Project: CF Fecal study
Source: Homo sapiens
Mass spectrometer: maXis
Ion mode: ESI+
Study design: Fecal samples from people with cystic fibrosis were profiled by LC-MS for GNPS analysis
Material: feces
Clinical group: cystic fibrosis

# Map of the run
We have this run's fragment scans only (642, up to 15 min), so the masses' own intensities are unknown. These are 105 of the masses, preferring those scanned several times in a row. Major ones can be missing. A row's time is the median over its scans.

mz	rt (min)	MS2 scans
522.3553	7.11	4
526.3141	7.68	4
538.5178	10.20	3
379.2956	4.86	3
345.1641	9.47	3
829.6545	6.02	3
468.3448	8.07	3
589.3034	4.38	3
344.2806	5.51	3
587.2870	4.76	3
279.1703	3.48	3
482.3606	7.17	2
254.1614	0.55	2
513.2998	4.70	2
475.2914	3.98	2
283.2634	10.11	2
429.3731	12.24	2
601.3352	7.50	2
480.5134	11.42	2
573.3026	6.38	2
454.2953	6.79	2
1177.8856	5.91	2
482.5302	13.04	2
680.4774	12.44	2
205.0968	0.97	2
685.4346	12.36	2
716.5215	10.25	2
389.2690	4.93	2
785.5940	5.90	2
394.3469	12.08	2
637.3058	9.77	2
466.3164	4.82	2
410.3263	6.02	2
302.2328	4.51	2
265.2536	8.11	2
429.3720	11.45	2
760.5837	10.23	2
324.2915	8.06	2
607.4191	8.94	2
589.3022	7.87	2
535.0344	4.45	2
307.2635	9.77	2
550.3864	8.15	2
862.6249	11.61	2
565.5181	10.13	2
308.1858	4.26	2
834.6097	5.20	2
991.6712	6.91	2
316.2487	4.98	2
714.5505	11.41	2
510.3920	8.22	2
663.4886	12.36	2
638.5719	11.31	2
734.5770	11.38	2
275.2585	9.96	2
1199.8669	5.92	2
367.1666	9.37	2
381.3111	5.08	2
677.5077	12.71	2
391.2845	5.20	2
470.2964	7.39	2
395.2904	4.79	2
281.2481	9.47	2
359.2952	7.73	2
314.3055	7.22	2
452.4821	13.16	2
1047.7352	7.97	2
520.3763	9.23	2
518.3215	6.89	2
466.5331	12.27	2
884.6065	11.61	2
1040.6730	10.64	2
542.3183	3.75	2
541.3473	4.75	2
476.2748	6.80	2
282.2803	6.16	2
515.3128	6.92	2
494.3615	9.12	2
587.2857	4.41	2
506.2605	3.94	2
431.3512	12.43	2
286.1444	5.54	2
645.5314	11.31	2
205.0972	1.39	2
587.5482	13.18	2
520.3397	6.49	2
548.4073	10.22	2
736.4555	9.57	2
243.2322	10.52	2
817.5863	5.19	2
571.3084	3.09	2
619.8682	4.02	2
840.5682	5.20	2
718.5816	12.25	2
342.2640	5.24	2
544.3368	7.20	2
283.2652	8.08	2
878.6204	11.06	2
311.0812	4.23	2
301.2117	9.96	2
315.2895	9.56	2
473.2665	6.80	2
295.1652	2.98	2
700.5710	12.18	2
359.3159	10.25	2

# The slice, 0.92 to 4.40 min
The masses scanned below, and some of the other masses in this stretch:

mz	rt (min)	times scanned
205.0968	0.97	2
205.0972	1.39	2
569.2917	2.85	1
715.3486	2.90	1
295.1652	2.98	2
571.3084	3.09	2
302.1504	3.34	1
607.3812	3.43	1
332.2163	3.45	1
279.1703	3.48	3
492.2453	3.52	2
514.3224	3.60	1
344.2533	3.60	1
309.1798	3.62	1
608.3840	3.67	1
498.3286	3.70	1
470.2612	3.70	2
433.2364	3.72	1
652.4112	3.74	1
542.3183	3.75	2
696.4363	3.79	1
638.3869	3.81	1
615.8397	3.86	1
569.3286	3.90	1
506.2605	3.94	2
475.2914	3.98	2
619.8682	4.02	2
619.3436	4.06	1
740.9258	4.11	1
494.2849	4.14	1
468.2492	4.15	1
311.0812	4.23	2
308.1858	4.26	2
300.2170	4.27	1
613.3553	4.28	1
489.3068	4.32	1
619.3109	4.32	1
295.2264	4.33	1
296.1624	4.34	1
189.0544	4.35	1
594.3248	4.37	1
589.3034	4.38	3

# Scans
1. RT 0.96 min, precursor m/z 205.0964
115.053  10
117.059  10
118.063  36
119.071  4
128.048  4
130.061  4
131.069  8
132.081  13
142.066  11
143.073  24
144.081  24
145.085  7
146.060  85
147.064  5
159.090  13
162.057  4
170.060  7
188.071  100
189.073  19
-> Putatively Tryptophan (C11H12N2O2, [M+H]+): NC(Cc1c[nH]c2ccccc12)C(=O)O.
Peaks: 188.071 = C11H10NO2+ loss of NH3 | 170.060 = C11H8NO+ loss of H2O + NH3 | 146.060 = C9H8NO+ loss of C2H5NO | 144.081 = C10H10N+ loss of CH3NO2 | 143.073 = C10H9N+• | 142.066 = C10H8N+ loss of CH5NO2 | 132.081 = C9H10N+ from *Cc1c[nH]c2ccccc12

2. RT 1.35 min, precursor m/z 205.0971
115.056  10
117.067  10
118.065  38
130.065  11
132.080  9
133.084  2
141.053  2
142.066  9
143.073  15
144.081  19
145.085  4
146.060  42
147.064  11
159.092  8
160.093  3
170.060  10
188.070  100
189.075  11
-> Neutral formula C11H12N2O2 ([M+H]+); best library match Tryptophan, SMILES NC(Cc1c[nH]c2ccccc12)C(=O)O.
Peaks: 188.070 = C11H10NO2+ loss of NH3 | 170.060 = C11H8NO+ loss of H2O + NH3 | 159.092 = C10H11N2+ tryptophan immonium | 146.060 = C9H8NO+ loss of C2H5NO | 144.081 = C10H10N+ loss of CH3NO2 | 143.073 = C10H9N+• | 142.066 = C10H8N+ loss of CH5NO2 | 132.080 = C9H10N+ from *Cc1c[nH]c2ccccc12 | 130.065 = C9H8N+ indolylmethyl (quinolinium) | 118.065 = C8H8N+ from *c1c[nH]c2ccccc12 | 117.067 = C4H9N2O2+ loss of C7H4

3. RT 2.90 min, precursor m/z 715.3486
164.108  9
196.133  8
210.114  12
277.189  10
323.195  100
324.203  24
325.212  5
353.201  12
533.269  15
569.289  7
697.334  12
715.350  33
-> Neutral losses: H2O to 697.334. Fragments with one fitting formula: 164.108 C10H14NO+. Tentative formulas, best first: C43H47N4O6+ 0.11. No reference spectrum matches.

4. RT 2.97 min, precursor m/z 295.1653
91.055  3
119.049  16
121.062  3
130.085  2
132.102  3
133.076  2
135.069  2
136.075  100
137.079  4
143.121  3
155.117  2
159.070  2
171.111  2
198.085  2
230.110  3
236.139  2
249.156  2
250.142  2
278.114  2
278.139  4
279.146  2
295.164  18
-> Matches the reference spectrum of H-Tyr-Leu-OH. Formula C15H22N2O4, ion [M+H]+, structure CC(C)CC(NC(=O)C(N)Cc1ccc(O)cc1)C(=O)O. The isomer H-Tyr-Ile-OH (CCC(C)C(NC(=O)C(N)Cc1ccc(O)cc1)C(=O)O) fits about as well.
Peaks: 295.164 = precursor | 278.139 = C15H20NO4+ loss of NH3 | 136.075 = C8H10NO+ loss of C7H13NO3 | 132.102 = C6H14NO2+ loss of C9H9NO2 | 119.049 = C8H7O+ loss of C7H16N2O3 | 91.055 = C7H7+

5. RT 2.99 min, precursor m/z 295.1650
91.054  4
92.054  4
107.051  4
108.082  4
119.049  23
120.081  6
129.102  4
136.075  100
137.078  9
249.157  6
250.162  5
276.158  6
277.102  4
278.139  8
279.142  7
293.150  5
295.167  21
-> Level 3: C15H22N2O4 | [M+H]+ | H-Tyr-Leu-OH or isomer | c1cc(CC(N)C(=O)NC(CC(C)C)C(=O)O)ccc1O Could also be H-Tyr-Ile-OH (CCC(C)C(NC(=O)C(N)Cc1ccc(O)cc1)C(=O)O). Belongs to Carboxylic acids and derivatives.
Peaks: 295.167 = precursor | 278.139 = C15H20NO4+ loss of NH3 | 136.075 = C8H10NO+ loss of C7H13NO3 | 119.049 = C8H7O+ loss of C7H16N2O3 | 91.054 = C7H7+

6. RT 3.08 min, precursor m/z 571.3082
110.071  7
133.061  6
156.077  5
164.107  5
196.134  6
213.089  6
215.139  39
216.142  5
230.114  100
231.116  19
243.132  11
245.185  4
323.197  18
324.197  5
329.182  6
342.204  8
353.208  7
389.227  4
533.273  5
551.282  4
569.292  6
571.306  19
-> C25H43N6O9+; most likely C25H42N6O9 as [M+H]+. No structure assigned. Likely class: Polypeptides.
Peaks: 571.306 = precursor | 353.208 = C18H29N2O5+ | 342.204 = C16H28N3O5+ | 323.197 = C17H27N2O4+ | 245.185 = C12H25N2O3+ | 243.132 = C9H17N5O3+• | 230.114 = C9H16N3O4+ | 215.139 = C10H19N2O3+ | 213.089 = C10H9N6+ | 196.134 = C11H18NO2+ | 164.107 = C10H14NO+ | 156.077 = C6H10N3O2+ | 133.061 = C4H9N2O3+ | 110.071 = C5H8N3+
Possible structures for C25H42N6O9 [M+H]+ (probability): CCC(C)C(NC(=O)C(N)CCC(=O)O)C(=O)NC(C(=O)N1CCCC1C(=O)NC(CC(N)=O)C(=O)O)C(C)C (0.49) | other (0.51)

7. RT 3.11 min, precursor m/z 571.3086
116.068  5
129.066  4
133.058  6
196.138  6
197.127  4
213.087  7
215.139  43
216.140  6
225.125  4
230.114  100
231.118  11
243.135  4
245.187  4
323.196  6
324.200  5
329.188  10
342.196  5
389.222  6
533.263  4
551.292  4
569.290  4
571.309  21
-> C25H43N6O9+; most likely C25H42N6O9 as [M+H]+. No structure assigned. Likely class: Polypeptides.
Peaks: 571.309 = precursor | 389.222 = C13H33N4O9+ loss of C12H10N2 | 342.196 = C11H28N5O7+ | 323.196 = C17H27N2O4+ | 230.114 = C9H16N3O4+ | 215.139 = C10H19N2O3+ | 129.066 = C5H9N2O2+
Possible structures for C25H42N6O9 [M+H]+ (probability): CCC(C)C(NC(=O)C(N)CCC(=O)O)C(=O)NC(C(=O)N1CCCC1C(=O)NC(CC(N)=O)C(=O)O)C(C)C (0.49) | other (0.51)

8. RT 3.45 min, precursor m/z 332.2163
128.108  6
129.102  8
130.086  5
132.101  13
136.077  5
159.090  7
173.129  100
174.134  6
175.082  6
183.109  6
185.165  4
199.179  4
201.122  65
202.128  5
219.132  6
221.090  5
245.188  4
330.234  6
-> C15H30N3O5+; most likely C15H29N3O5 as [M+H]+. No structure assigned.
Peaks: 201.122 = C9H17N2O3+ loss of C6H13NO2 | 185.165 = C10H21N2O+ loss of C5H9NO4 | 173.129 = C8H17N2O2+ loss of C7H13NO3 | 136.077 = C8H10NO+ | 130.086 = C6H12NO2+ | 129.102 = C6H13N2O+
Possible structures for C15H29N3O5 [M+H]+ (probability): Ser-Leu-Leu, CC(C)CC(NC(=O)C(CC(C)C)NC(=O)C(N)CO)C(=O)O (0.23) | Ser-Leu-Ile, CCC(C)C(NC(=O)C(CC(C)C)NC(=O)C(N)CO)C(=O)O (0.09) | Ser-Ile-Leu, CCC(C)C(NC(=O)C(N)CO)C(=O)NC(CC(C)C)C(=O)O (0.07) | Ser-Ile-Ile, CCC(C)C(NC(=O)C(NC(=O)C(N)CO)C(C)CC)C(=O)O (0.05) | other (0.56)

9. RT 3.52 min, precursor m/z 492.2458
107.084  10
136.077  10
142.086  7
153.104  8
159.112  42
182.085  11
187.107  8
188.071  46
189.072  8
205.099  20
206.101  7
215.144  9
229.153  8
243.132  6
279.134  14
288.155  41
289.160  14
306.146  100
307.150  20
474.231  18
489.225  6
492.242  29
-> C23H34N5O7+; most likely C23H33N5O7 as [M+H]+. No structure assigned.
Peaks: 492.242 = precursor | 288.155 = C12H22N3O5+ | 279.134 = C14H19N2O4+ | 215.144 = C15H19O+ | 188.071 = C11H10NO2+ | 187.107 = C8H15N2O3+ | 182.085 = C12H10N2+• | 159.112 = C7H15N2O2+ | 142.086 = C7H12NO2+ | 136.077 = C8H10NO+
Possible structures for C23H33N5O7 [M+H]+ (probability): CC(C)C(NC(=O)C(N)CO)C(=O)NC(C(=O)NC(Cc1c[nH]c2ccccc12)C(=O)O)C(C)O (in silico) (0.18) | other (0.82)

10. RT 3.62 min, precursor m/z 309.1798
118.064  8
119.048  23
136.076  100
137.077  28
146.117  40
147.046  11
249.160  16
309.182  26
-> C16H25N2O4+; most likely C16H24N2O4 as [M+H]+. No structure assigned.
Peaks: 309.182 = precursor | 249.160 = C14H21N2O2+ loss of C2H4O2 | 146.117 = C7H16NO2+ loss of C9H9NO2 | 136.076 = C8H10NO+ loss of C8H15NO3

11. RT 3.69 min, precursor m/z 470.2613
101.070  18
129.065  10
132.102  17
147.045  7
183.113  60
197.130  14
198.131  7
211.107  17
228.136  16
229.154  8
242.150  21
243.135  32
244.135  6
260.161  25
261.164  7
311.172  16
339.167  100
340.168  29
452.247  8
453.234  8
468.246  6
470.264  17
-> C21H36N5O7+; most likely C21H35N5O7 as [M+H]+. No structure assigned. Likely class: Polypeptides.
Peaks: 470.264 = precursor | 453.234 = C21H33N4O7+ loss of NH3 | 339.167 = C15H23N4O5+ loss of C6H13NO2 | 311.172 = C14H23N4O4+ loss of C7H13NO3 | 260.161 = C11H22N3O4+ | 244.135 = C15H18NO2+ | 243.135 = C11H19N2O4+ | 242.150 = C11H20N3O3+ | 229.154 = C11H21N2O3+ | 211.107 = C10H15N2O3+ | 183.113 = C9H15N2O2+ | 147.045 = C9H7O2+ | 132.102 = C6H14NO2+ | 129.065 = C5H9N2O2+
Possible structures for C21H35N5O7 [M+H]+ (probability): CC(C)CC(NC(=O)C(CCC(N)=O)NC(=O)C(NC(=O)C1CCC(=O)N1)C(C)C)C(=O)O (in silico) (0.12) | CCC(C)C(NC(=O)C(CCC(N)=O)NC(=O)C(NC(=O)C1CCC(=O)N1)C(C)C)C(=O)O (in silico) (0.07) | other (0.81)

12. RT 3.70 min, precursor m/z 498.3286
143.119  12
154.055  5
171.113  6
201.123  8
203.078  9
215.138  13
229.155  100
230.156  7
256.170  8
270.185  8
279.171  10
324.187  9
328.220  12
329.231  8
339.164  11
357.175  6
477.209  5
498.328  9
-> Tentative composition C24H44N5O6+.
Peaks: 498.328 = precursor | 357.175 = C15H25N4O6+ loss of C9H19N | 329.231 = C18H33O5+ loss of C6H11N5O | 328.220 = C11H30N5O6+ loss of C13H14 | 324.187 = C11H26N5O6+ loss of C13H18 | 279.171 = C15H23N2O3+ | 270.185 = C18H24NO+ | 256.170 = C17H22NO+ | 229.155 = C11H21N2O3+ | 215.138 = C10H19N2O3+ | 203.078 = C6H11N4O4+ | 201.123 = C9H17N2O3+ | 171.113 = C8H15N2O2+ | 143.119 = C7H15N2O+
Possible structures for C24H43N5O6 [M+H]+ (probability): CC(C)CC(NC(=O)C1CCCN1C(=O)C(NC(=O)C(NC(=O)C(C)N)C(C)C)C(C)C)C(=O)O (0.12) | CCC(C)C(NC(=O)C(NC(=O)C(NC(=O)C(C)N)C(C)C)C(C)C)C(=O)N1CCCC1C(=O)O (in silico) (0.05) | other (0.83)

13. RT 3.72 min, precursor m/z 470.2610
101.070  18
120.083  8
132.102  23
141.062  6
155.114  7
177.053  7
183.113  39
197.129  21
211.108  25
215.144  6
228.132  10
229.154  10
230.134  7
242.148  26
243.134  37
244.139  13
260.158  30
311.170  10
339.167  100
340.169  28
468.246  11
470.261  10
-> C21H36N5O7+; most likely C21H35N5O7 as [M+H]+. No structure assigned.
Peaks: 470.261 = precursor | 339.167 = C15H23N4O5+ loss of C6H13NO2 | 243.134 = C11H19N2O4+ | 215.144 = C15H19O+ | 211.108 = C10H15N2O3+ | 197.129 = C10H17N2O2+ | 183.113 = C9H15N2O2+ | 132.102 = C6H14NO2+ | 101.070 = C4H9N2O+
Possible structures for C21H35N5O7 [M+H]+ (probability): CC(C)CC(NC(=O)C(CCC(N)=O)NC(=O)C(NC(=O)C1CCC(=O)N1)C(C)C)C(=O)O (in silico) (0.12) | CCC(C)C(NC(=O)C(CCC(N)=O)NC(=O)C(NC(=O)C1CCC(=O)N1)C(C)C)C(=O)O (in silico) (0.07) | other (0.81)

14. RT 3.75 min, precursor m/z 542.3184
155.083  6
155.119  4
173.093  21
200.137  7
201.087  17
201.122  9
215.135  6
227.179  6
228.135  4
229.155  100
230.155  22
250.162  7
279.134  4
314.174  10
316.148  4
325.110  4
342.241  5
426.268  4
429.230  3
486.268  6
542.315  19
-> C25H44N5O8+; most likely C25H43N5O8 as [M+H]+. No structure assigned.
Peaks: 542.315 = precursor | 316.148 = C8H22N5O8+ | 279.134 = C14H19N2O4+ | 230.155 = C15H20NO+ | 229.155 = C11H21N2O3+ | 227.179 = C17H23+ | 201.087 = C8H13N2O4+ | 173.093 = C7H13N2O3+

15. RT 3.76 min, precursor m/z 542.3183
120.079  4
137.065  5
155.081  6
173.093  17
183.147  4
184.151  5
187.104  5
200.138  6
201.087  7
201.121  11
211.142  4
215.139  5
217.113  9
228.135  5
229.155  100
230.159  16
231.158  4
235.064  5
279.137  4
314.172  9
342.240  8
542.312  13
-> C25H44N5O8+; most likely C25H43N5O8 as [M+H]+. No structure assigned. Likely class: Polypeptides.
Peaks: 542.312 = precursor | 342.240 = C17H32N3O4+ | 229.155 = C11H21N2O3+ | 228.135 = C10H18N3O3+ | 215.139 = C10H19N2O3+ | 201.087 = C8H13N2O4+ | 173.093 = C7H13N2O3+ | 155.081 = C7H11N2O2+

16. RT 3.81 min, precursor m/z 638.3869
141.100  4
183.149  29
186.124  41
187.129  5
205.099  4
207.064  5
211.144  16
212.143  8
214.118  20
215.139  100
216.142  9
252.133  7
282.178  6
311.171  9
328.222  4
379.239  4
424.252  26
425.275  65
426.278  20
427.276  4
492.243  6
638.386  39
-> C30H52N7O8+; most likely C30H51N7O8 as [M+H]+. No structure assigned.
Peaks: 638.386 = precursor | 492.243 = C23H34N5O7+ loss of C7H18N2O | 425.275 = C21H37N4O5+ | 424.252 = C15H34N7O7+ | 215.139 = C10H19N2O3+ | 214.118 = C9H16N3O3+ | 212.143 = C15H18N+ | 211.144 = C11H19N2O2+ | 207.064 = C11H11O4+ | 186.124 = C8H16N3O2+ | 183.149 = C10H19N2O+

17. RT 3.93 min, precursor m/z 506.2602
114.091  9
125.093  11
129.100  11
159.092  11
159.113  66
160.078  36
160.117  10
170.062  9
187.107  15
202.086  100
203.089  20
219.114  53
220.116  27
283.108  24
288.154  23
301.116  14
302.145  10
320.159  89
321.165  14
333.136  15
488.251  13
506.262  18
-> Neutral losses: H2O to 488.251. Fragments with one fitting formula: 159.092 C10H11N2+. Formula: undetermined. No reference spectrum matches.

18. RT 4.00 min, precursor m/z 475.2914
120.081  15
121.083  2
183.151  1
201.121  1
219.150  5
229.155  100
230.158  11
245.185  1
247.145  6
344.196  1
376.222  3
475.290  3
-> The ion is C25H39N4O5+.
Peaks: 475.290 = precursor | 247.145 = C14H19N2O2+ | 229.155 = C11H21N2O3+ | 219.150 = C13H19N2O+ | 120.081 = C8H10N+

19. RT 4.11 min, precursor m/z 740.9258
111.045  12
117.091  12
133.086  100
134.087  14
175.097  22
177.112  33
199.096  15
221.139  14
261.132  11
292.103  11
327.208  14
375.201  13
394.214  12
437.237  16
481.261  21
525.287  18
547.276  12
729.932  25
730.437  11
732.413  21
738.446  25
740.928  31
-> Fragments with one fitting formula: 133.086 C6H13O3+, 111.045 C6H7O2+. Often a marker: 133.086 (polyethylene glycol unit); isomers are possible. Formula: undetermined. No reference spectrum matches.

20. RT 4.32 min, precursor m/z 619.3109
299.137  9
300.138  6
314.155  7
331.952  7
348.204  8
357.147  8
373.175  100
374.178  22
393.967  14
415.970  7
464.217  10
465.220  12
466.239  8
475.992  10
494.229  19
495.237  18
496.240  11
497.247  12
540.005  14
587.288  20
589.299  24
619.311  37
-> C34H43N4O7+; most likely C34H42N4O7 as [M+H]+. No structure assigned.
Peaks: 619.311 = precursor | 589.299 = C33H41N4O6+ loss of CH2O | 587.288 = C33H39N4O6+ loss of CH4O | 497.247 = C31H33N2O4+ loss of C3H10N2O3 | 495.237 = C29H35O7+ loss of C5H8N4 | 494.229 = C27H32N3O6+ loss of C7H11NO | 466.239 = C31H32NO3+ loss of C3H11N3O4 | 464.217 = C26H30N3O5+ loss of C8H13NO2 | 373.175 = C20H25N2O5+ | 357.147 = C24H21O3+ | 314.155 = C22H20NO+ | 300.138 = C21H18NO+ | 299.137 = C17H19N2O3+

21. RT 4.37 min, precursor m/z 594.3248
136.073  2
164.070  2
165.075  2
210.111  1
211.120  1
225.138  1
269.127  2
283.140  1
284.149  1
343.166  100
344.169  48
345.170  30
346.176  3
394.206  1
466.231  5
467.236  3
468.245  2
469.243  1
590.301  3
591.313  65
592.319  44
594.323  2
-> Tentative composition C24H49N3NaO12+. Another ion of the same compound would help confirm this.

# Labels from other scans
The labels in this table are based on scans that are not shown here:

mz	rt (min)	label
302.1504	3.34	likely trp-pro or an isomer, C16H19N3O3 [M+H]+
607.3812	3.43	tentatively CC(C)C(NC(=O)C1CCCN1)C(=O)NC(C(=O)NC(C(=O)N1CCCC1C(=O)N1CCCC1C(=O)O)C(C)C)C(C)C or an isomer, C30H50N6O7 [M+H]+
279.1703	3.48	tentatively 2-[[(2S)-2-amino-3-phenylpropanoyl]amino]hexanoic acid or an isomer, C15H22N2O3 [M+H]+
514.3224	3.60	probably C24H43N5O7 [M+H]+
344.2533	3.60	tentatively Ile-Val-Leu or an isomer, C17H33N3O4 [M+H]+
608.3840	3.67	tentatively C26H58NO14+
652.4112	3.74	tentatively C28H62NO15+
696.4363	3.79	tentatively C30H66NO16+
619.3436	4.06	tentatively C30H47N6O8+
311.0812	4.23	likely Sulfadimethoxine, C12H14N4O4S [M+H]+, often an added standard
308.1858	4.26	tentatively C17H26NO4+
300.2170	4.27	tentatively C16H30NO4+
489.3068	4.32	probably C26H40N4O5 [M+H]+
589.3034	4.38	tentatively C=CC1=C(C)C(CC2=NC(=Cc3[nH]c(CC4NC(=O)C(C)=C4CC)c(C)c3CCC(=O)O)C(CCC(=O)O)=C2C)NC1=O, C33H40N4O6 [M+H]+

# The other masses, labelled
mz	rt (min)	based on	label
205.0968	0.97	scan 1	putatively Tryptophan, C11H12N2O2 [M+H]+
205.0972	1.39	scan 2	putatively Tryptophan, C11H12N2O2 [M+H]+
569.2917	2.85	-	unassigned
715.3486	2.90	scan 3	unassigned
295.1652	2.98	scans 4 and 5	putatively H-Tyr-Leu-OH or an isomer, C15H22N2O4 [M+H]+
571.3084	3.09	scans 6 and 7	probably C25H42N6O9 [M+H]+
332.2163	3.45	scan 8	probably C15H29N3O5 [M+H]+
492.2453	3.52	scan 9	probably C23H33N5O7 [M+H]+
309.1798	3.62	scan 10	probably C16H24N2O4 [M+H]+
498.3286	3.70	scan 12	tentatively C24H44N5O6+
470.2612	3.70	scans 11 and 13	probably C21H35N5O7 [M+H]+
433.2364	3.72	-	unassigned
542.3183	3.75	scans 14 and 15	probably C25H43N5O8 [M+H]+
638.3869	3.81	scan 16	probably C30H51N7O8 [M+H]+
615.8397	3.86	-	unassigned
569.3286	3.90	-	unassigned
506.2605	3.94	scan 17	unassigned
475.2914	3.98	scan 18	C25H39N4O5+
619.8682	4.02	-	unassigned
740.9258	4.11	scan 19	unassigned
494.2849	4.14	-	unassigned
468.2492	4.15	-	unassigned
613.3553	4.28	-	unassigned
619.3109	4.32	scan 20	probably C34H42N4O7 [M+H]+
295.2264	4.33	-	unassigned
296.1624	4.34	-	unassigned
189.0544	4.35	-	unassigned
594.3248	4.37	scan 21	tentatively C24H49N3NaO12+